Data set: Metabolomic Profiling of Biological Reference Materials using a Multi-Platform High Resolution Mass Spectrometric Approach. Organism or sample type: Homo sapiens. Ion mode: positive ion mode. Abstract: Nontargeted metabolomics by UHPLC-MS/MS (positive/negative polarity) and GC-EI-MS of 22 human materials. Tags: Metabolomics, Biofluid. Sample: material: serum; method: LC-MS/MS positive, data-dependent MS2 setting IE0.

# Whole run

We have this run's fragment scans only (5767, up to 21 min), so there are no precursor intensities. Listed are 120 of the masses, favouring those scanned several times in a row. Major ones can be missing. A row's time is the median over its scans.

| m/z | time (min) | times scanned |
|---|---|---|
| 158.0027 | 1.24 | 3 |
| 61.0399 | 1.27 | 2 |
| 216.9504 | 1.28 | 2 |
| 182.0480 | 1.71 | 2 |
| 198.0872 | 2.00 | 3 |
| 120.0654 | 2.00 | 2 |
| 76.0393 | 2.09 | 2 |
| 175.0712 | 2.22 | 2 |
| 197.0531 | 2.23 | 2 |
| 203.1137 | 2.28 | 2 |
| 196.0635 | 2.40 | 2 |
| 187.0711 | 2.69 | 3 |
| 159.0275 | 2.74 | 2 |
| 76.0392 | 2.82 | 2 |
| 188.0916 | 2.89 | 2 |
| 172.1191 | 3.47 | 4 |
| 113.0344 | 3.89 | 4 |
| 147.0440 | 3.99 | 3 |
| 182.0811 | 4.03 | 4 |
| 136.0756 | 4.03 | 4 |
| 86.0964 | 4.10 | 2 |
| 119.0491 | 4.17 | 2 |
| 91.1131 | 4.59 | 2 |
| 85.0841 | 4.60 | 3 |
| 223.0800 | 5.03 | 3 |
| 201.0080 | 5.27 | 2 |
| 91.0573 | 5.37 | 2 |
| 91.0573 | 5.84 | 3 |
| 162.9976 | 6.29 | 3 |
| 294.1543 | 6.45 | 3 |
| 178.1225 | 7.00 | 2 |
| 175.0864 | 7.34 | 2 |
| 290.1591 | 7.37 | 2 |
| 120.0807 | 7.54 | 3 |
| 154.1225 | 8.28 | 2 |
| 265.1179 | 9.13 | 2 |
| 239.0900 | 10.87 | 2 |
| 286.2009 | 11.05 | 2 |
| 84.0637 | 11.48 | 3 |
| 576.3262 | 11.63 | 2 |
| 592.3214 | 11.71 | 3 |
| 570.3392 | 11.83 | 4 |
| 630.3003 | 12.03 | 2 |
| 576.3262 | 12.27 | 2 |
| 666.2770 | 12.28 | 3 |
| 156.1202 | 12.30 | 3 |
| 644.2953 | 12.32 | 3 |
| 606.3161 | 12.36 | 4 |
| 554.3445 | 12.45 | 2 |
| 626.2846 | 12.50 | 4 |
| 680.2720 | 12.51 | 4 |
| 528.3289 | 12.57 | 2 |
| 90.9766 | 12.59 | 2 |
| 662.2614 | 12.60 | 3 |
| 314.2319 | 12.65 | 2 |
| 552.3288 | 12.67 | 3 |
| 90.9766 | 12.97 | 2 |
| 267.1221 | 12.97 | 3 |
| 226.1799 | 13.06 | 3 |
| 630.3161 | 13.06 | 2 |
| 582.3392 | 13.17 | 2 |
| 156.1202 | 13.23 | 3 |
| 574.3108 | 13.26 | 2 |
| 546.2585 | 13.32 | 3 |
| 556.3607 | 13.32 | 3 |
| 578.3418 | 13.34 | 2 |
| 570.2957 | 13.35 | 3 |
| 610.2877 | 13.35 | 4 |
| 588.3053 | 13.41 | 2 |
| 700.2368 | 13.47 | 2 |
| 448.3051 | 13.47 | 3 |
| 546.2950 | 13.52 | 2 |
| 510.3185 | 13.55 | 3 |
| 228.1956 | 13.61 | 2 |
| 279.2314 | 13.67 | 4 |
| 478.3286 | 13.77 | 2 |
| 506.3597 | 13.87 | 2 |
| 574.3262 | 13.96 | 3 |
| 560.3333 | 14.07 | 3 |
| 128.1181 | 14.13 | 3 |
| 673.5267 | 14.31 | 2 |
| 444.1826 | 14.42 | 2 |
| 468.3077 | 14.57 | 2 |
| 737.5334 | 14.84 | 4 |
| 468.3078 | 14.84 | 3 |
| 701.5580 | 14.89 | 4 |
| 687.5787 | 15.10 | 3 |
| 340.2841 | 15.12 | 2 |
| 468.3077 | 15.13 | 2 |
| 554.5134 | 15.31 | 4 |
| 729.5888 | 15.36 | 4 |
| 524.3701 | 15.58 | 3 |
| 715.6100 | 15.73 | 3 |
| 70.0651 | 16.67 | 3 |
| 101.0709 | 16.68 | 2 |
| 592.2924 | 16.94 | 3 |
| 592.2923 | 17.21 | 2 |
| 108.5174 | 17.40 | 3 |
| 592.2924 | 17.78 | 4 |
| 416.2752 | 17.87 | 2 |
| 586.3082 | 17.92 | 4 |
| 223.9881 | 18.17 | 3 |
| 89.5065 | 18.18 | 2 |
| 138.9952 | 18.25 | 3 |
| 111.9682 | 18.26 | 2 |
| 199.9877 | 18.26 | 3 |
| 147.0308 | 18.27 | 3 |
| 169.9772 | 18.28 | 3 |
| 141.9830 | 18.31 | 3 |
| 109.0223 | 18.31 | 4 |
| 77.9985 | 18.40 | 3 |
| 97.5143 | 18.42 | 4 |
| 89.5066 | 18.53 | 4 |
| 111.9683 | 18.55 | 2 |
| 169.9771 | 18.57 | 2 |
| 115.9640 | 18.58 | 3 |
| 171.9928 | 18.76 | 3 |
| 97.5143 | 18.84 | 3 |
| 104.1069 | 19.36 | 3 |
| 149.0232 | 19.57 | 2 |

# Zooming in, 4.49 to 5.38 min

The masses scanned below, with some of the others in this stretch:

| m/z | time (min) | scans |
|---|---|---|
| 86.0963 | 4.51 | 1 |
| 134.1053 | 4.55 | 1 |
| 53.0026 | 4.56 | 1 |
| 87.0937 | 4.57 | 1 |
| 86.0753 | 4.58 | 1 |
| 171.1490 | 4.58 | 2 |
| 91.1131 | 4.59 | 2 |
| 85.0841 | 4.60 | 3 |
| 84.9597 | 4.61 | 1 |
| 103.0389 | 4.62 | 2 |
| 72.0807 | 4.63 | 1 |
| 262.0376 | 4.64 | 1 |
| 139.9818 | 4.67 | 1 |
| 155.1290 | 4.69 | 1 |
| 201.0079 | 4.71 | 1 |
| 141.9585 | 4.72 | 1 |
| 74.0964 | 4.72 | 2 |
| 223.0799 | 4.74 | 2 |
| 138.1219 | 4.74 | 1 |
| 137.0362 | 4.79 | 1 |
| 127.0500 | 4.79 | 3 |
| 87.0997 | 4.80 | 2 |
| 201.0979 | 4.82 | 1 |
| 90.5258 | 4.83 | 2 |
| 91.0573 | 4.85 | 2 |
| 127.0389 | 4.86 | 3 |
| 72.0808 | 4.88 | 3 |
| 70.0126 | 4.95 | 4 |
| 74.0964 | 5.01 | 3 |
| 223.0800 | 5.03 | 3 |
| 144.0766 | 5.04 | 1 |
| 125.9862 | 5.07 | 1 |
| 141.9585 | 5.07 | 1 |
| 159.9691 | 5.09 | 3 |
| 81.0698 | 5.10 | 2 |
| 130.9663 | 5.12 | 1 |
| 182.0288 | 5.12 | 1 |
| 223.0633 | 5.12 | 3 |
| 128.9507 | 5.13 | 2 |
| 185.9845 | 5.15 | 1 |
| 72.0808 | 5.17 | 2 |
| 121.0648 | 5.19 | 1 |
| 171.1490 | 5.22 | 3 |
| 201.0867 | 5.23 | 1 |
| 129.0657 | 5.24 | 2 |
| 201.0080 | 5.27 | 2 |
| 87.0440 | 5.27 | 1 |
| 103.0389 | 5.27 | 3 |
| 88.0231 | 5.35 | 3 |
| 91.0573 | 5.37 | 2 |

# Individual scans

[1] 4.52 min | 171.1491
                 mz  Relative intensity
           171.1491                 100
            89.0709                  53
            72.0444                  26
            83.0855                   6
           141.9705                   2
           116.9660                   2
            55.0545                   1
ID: C9H19N2O+; most likely C9H18N2O as [M+H]+. No structure assigned.
Possible structures for C9H18N2O [M+H]+ (probability): 3-Cyclohexyl-1,1-dimethylurea, CN(C)C(=O)NC1CCCCC1: 28%; something else: 72%
Annotated peaks: 72.0444 C3H6NO+ loss of C6H13N; 83.0855 C6H11+ loss of C3H8N2O; 89.0709 C3H9N2O+ loss of C6H10; 171.1491 precursor

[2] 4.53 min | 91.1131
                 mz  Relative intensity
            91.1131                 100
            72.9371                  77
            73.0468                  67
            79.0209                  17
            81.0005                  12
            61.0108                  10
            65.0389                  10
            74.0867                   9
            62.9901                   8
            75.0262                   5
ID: Precursor loses NH3 to 74.0867. No confident formula. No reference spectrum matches.

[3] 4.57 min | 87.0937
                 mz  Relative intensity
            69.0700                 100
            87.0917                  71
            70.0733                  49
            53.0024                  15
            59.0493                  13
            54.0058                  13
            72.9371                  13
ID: No confident formula. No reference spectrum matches.

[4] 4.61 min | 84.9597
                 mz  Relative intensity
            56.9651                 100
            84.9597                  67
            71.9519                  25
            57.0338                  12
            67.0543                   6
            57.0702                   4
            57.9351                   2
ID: Precursor loses CO to 56.9651. No confident formula. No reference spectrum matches.

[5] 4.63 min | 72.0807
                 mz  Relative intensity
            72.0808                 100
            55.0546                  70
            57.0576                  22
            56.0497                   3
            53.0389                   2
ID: Ion formula C4H10N+; adduct and structure open.
Annotated peaks: 55.0546 C4H7+ loss of NH3; 56.0497 C3H6N+ loss of CH4; 72.0808 precursor

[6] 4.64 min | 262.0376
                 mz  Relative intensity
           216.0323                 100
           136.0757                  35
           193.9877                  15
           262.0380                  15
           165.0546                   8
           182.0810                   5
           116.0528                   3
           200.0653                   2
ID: [M+H]+ of C9H11NO6S, probably tyrosine O-sulfate, NC(Cc1ccc(OS(=O)(=O)O)cc1)C(=O)O.
Possible structures for C9H11NO6S [M+H]+ (probability): tyrosine O-sulfate, NC(Cc1ccc(OS(=O)(=O)O)cc1)C(=O)O: 74%; something else: 26%
Annotated peaks: 136.0757 C8H10NO+ tyrosine immonium; 165.0546 C9H9O3+ loss of H3NO3S; 182.0810 C9H12NO3+ (*Oc1ccc(CC(N)C(=O)O)cc1); 216.0323 C8H10NO4S+ loss of CH2O2; 262.0380 precursor

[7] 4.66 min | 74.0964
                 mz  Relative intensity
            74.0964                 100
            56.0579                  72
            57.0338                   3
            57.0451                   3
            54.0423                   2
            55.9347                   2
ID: Ion formula C4H12N+; adduct and structure open.

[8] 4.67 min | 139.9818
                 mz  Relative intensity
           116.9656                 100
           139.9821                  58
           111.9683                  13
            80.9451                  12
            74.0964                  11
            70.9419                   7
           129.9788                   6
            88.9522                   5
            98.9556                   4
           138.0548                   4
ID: Reads as inorganic or metal-containing ion.

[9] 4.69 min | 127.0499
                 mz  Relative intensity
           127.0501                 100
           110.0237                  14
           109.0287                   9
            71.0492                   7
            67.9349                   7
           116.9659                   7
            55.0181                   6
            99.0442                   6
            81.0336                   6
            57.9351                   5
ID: [M+H]+ of C5H6N2O2, probably Thymine, Cc1cnc(O)nc1O.

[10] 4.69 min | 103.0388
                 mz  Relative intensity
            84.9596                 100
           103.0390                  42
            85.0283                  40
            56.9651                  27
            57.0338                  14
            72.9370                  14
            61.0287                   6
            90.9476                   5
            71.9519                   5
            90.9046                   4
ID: C4H7O3+; most likely C4H6O3 as [M+H]+. No structure assigned. Much of the strong signal is not assigned to this ion.

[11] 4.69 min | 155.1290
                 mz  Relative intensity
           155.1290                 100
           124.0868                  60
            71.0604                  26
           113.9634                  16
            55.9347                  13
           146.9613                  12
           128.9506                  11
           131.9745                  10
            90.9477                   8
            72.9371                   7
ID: C7H15N4+; most likely C7H14N4 as [M+H]+. No structure assigned.
Possible structures for C7H14N4 [M+H]+ (probability): 1-(3-cyanopropyl)-2,3-dimethylguanidine, CN=C(NC)NCCCC#N: 18%; something else: 82%
Annotated peaks: 71.0604 C3H7N2+ loss of C4H8N2; 124.0868 C6H10N3+ loss of CH5N; 155.1290 precursor

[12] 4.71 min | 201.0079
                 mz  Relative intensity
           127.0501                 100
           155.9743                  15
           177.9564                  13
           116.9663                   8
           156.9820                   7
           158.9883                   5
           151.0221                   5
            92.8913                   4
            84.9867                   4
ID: Reads as inorganic or metal-containing ion. This scan alone may not settle the call.

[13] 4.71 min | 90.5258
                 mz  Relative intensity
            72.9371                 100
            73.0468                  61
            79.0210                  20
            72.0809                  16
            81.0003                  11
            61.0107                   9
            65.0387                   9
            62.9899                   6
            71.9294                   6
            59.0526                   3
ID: No confident formula. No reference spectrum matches.

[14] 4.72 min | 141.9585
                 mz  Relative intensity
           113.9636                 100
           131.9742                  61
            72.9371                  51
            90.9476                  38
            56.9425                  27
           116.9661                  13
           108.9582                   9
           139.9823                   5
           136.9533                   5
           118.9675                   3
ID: Reads as inorganic or metal-containing ion.

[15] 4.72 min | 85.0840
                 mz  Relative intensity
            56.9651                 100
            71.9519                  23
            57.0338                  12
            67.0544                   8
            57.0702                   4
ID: Ion formula C5H10N+; adduct and structure open. What was isolated is the M+1 isotope of that ion.

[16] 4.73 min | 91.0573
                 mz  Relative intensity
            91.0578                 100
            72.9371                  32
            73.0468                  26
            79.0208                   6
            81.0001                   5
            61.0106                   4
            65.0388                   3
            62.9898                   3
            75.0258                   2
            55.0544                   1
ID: Precursor loses H2O to 73.0468. No confident formula. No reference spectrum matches.

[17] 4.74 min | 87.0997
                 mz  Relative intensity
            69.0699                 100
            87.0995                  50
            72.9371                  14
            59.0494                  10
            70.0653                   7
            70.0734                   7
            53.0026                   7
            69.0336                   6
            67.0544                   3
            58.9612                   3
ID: Ion formula C5H12N+; adduct and structure open. What was isolated is the M+1 isotope of that ion.

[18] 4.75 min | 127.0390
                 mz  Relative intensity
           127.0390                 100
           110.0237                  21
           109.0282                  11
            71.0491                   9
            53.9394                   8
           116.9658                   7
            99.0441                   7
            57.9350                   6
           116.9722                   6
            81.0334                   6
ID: Precursor loses H2O to 109.0282, CO to 99.0441, CH2O2 to 81.0334. Small ions: 109.0282 C6H5O2+, 99.0441 C5H7O2+, 81.0334 C5H5O+, 71.0491 C4H7O+. No confident formula. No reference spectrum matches.

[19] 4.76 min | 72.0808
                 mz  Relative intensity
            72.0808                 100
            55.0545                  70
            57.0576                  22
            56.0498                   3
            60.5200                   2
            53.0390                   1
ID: Ion formula C4H10N+; adduct and structure open.
Annotated peaks: 55.0545 C4H7+ loss of NH3; 56.0498 C3H6N+ loss of CH4; 72.0808 precursor

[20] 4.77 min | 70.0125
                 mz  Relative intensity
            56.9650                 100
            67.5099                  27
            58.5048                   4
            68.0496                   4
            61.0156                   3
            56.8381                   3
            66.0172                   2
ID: Reads as inorganic or metal-containing ion.

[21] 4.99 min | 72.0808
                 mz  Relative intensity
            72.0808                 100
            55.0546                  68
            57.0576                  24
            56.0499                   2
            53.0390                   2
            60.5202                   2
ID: C4H10N+; most likely C4H9N as [M+H]+. No structure assigned.
Possible structures (probability): Pyrrolidine, C1CCNC1 as [M+H]+: 38%; 1-amino-2-methylpropan-2-ol, CC(C)(O)CN as [M+H-H2O]+: 5%; something else: 57%
Annotated peaks: 55.0546 C4H7+ loss of NH3; 72.0808 precursor

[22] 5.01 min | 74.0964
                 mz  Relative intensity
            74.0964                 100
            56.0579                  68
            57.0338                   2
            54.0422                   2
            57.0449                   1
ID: Ion formula C4H12N+; adduct and structure open.

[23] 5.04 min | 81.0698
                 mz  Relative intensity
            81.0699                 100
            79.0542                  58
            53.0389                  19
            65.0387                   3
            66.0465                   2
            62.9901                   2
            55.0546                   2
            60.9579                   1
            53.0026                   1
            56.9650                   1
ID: Ion formula C6H9+; adduct and structure open.

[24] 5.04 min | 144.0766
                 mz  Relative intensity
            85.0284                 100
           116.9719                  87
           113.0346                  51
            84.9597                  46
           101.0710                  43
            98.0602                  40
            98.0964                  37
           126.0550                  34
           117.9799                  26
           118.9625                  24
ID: Best ion formula, uncertain: C5H10N3O2+.

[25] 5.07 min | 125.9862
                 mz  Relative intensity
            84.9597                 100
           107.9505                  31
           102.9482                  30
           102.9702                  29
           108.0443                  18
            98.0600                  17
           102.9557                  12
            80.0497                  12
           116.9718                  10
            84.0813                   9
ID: Reads as inorganic or metal-containing ion.

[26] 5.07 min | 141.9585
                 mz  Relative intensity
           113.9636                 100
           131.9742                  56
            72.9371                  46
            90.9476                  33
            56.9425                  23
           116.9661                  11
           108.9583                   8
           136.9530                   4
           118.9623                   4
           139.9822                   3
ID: Reads as inorganic or metal-containing ion.

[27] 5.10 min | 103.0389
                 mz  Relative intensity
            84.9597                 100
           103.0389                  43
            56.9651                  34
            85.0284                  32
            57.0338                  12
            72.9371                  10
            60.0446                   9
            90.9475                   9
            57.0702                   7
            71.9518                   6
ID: C4H7O3+; most likely C4H6O3 as [M+H]+. No structure assigned. Much of the strong signal is not assigned to this ion.

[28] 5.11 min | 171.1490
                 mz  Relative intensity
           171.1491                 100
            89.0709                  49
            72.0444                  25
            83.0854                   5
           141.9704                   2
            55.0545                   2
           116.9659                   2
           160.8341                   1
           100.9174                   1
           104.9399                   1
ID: C9H19N2O+; most likely C9H18N2O as [M+H]+. No structure assigned.
Possible structures for C9H18N2O [M+H]+ (probability): 3-Cyclohexyl-1,1-dimethylurea, CN(C)C(=O)NC1CCCCC1: 28%; something else: 72%
Annotated peaks: 72.0444 C3H6NO+ loss of C6H13N; 83.0854 C6H11+ loss of C3H8N2O; 89.0709 C3H9N2O+ loss of C6H10; 171.1491 precursor

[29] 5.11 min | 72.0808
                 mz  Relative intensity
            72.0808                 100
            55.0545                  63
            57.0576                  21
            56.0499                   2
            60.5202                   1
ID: Ion formula C4H10N+; adduct and structure open.
Annotated peaks: 55.0545 C4H7+ loss of NH3; 72.0808 precursor

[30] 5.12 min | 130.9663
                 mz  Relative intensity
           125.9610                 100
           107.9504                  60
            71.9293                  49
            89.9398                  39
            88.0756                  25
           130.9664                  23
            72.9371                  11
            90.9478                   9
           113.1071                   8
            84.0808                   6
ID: Reads as inorganic or metal-containing ion.

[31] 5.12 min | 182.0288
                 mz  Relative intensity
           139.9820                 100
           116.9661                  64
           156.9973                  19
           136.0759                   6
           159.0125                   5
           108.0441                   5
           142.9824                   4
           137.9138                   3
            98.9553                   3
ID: Reads as inorganic or metal-containing ion.

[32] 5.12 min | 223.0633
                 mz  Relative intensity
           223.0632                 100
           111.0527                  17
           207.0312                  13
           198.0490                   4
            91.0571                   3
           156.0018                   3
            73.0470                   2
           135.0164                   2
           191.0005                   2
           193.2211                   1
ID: Reads as magnesium adduct ion (MgC10H15O2S+).

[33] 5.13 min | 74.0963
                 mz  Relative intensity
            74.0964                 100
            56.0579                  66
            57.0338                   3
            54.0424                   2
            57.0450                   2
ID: Ion formula C4H12N+; adduct and structure open.

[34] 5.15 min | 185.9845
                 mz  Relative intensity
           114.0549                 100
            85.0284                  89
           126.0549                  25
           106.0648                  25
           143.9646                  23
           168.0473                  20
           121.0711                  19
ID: Reads as iron adduct ion (FeC5H8NO3+). This scan alone may not settle the call.

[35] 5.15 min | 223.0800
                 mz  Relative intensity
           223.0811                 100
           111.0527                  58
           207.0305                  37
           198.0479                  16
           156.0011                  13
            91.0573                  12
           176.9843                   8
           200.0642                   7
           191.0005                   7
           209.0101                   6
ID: Reads as siloxane background ion.

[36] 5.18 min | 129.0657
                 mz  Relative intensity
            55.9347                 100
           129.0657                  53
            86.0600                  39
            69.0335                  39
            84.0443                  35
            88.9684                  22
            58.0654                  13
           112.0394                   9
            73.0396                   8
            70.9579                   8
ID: Ion formula C5H9N2O2+; adduct and structure open.
Annotated peaks: 58.0654 C3H8N+ loss of C2HNO2; 69.0335 C4H5O+ loss of CH4N2O; 73.0396 C2H5N2O+ loss of C3H4O; 84.0443 C4H6NO+ loss of CH3NO; 86.0600 C4H8NO+ loss of HNCO; 112.0394 C5H6NO2+ loss of NH3; 129.0657 precursor

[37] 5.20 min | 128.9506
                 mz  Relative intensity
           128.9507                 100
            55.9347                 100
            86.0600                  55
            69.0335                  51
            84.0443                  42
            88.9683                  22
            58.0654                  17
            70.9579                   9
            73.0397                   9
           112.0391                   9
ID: Reads as iron adduct ion (FeC2H3NO2+).

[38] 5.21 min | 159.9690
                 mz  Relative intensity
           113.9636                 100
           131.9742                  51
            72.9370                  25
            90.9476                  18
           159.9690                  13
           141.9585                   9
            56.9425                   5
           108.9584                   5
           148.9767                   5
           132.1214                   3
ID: Reads as inorganic or metal-containing ion.

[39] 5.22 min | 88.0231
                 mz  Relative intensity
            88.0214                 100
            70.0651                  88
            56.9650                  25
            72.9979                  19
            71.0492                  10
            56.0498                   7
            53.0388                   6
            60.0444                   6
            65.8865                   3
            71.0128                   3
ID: Small ions: 56.0498 C3H6N+. No confident formula. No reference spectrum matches.

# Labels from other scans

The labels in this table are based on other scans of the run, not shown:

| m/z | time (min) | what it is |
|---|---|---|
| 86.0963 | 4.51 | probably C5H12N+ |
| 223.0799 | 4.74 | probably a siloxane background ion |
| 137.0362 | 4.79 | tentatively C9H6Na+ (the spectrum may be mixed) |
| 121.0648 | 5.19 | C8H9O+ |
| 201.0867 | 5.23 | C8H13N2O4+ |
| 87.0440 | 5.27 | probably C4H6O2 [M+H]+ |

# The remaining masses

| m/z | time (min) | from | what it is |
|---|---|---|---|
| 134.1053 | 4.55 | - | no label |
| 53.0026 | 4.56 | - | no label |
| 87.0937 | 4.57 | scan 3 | no label |
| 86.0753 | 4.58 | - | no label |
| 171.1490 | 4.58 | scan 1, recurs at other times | probably C9H18N2O [M+H]+ (perhaps background, or a peak's tail) |
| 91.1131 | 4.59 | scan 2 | no label |
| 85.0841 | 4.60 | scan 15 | perhaps an isotope peak of C5H10N+ |
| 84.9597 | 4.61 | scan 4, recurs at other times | no label (perhaps background, or a peak's tail) |
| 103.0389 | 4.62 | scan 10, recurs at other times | probably C4H6O3 [M+H]+ (the spectrum may be mixed) (perhaps background, or a peak's tail) |
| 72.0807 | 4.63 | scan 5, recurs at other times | C4H10N+ (perhaps background, or a peak's tail) |
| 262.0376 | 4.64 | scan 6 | likely tyrosine O-sulfate, C9H11NO6S [M+H]+ |
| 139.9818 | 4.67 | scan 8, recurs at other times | probably an inorganic or metal-containing ion (perhaps background, or a peak's tail) |
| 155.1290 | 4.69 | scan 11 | probably C7H14N4 [M+H]+ |
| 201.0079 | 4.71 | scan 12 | probably an inorganic or metal-containing ion |
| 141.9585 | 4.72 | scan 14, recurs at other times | probably an inorganic or metal-containing ion (perhaps background, or a peak's tail) |
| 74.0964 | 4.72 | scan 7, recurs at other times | probably C4H12N+ (perhaps background, or a peak's tail) |
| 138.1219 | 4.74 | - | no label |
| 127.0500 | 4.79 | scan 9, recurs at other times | likely Thymine, C5H6N2O2 [M+H]+ (perhaps background, or a peak's tail) |
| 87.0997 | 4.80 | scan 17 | perhaps an isotope peak of C5H12N+ |
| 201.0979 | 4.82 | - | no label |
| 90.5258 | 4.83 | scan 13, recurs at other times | no label (perhaps background, or a peak's tail) |
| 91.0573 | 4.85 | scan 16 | no label |
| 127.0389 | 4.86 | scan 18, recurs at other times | no label (perhaps background, or a peak's tail) |
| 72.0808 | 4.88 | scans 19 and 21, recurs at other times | probably C4H9N [M+H]+ (perhaps background, or a peak's tail) |
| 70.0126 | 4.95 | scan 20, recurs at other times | probably an inorganic or metal-containing ion (perhaps background, or a peak's tail) |
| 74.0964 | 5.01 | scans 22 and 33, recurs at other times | probably C4H12N+ (perhaps background, or a peak's tail) |
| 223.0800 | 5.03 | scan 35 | probably a siloxane background ion |
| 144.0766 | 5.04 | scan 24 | tentatively C5H10N3O2+ |
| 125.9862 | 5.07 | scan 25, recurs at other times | probably an inorganic or metal-containing ion (perhaps background, or a peak's tail) |
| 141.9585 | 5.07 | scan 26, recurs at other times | probably an inorganic or metal-containing ion (perhaps background, or a peak's tail) |
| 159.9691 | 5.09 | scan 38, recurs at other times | probably an inorganic or metal-containing ion (perhaps background, or a peak's tail) |
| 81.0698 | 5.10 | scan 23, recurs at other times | probably C6H9+ (perhaps background, or a peak's tail) |
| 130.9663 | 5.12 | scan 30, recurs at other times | probably an inorganic or metal-containing ion (perhaps background, or a peak's tail) |
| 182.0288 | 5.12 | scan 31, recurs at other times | probably an inorganic or metal-containing ion (perhaps background, or a peak's tail) |
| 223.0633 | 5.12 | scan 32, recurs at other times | probably a magnesium adduct ion (perhaps background, or a peak's tail) |
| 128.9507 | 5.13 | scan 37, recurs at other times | probably an iron adduct ion (perhaps background, or a peak's tail) |
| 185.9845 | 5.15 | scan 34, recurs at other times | probably an iron adduct ion (perhaps background, or a peak's tail) |
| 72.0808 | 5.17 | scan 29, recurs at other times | C4H10N+ (perhaps background, or a peak's tail) |
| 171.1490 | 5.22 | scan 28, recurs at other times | probably C9H18N2O [M+H]+ (perhaps background, or a peak's tail) |
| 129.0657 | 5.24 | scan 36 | C5H9N2O2+ |
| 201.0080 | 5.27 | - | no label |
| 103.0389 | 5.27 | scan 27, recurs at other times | probably C4H6O3 [M+H]+ (the spectrum may be mixed) (perhaps background, or a peak's tail) |
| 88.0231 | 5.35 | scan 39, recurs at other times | no label (perhaps background, or a peak's tail) |
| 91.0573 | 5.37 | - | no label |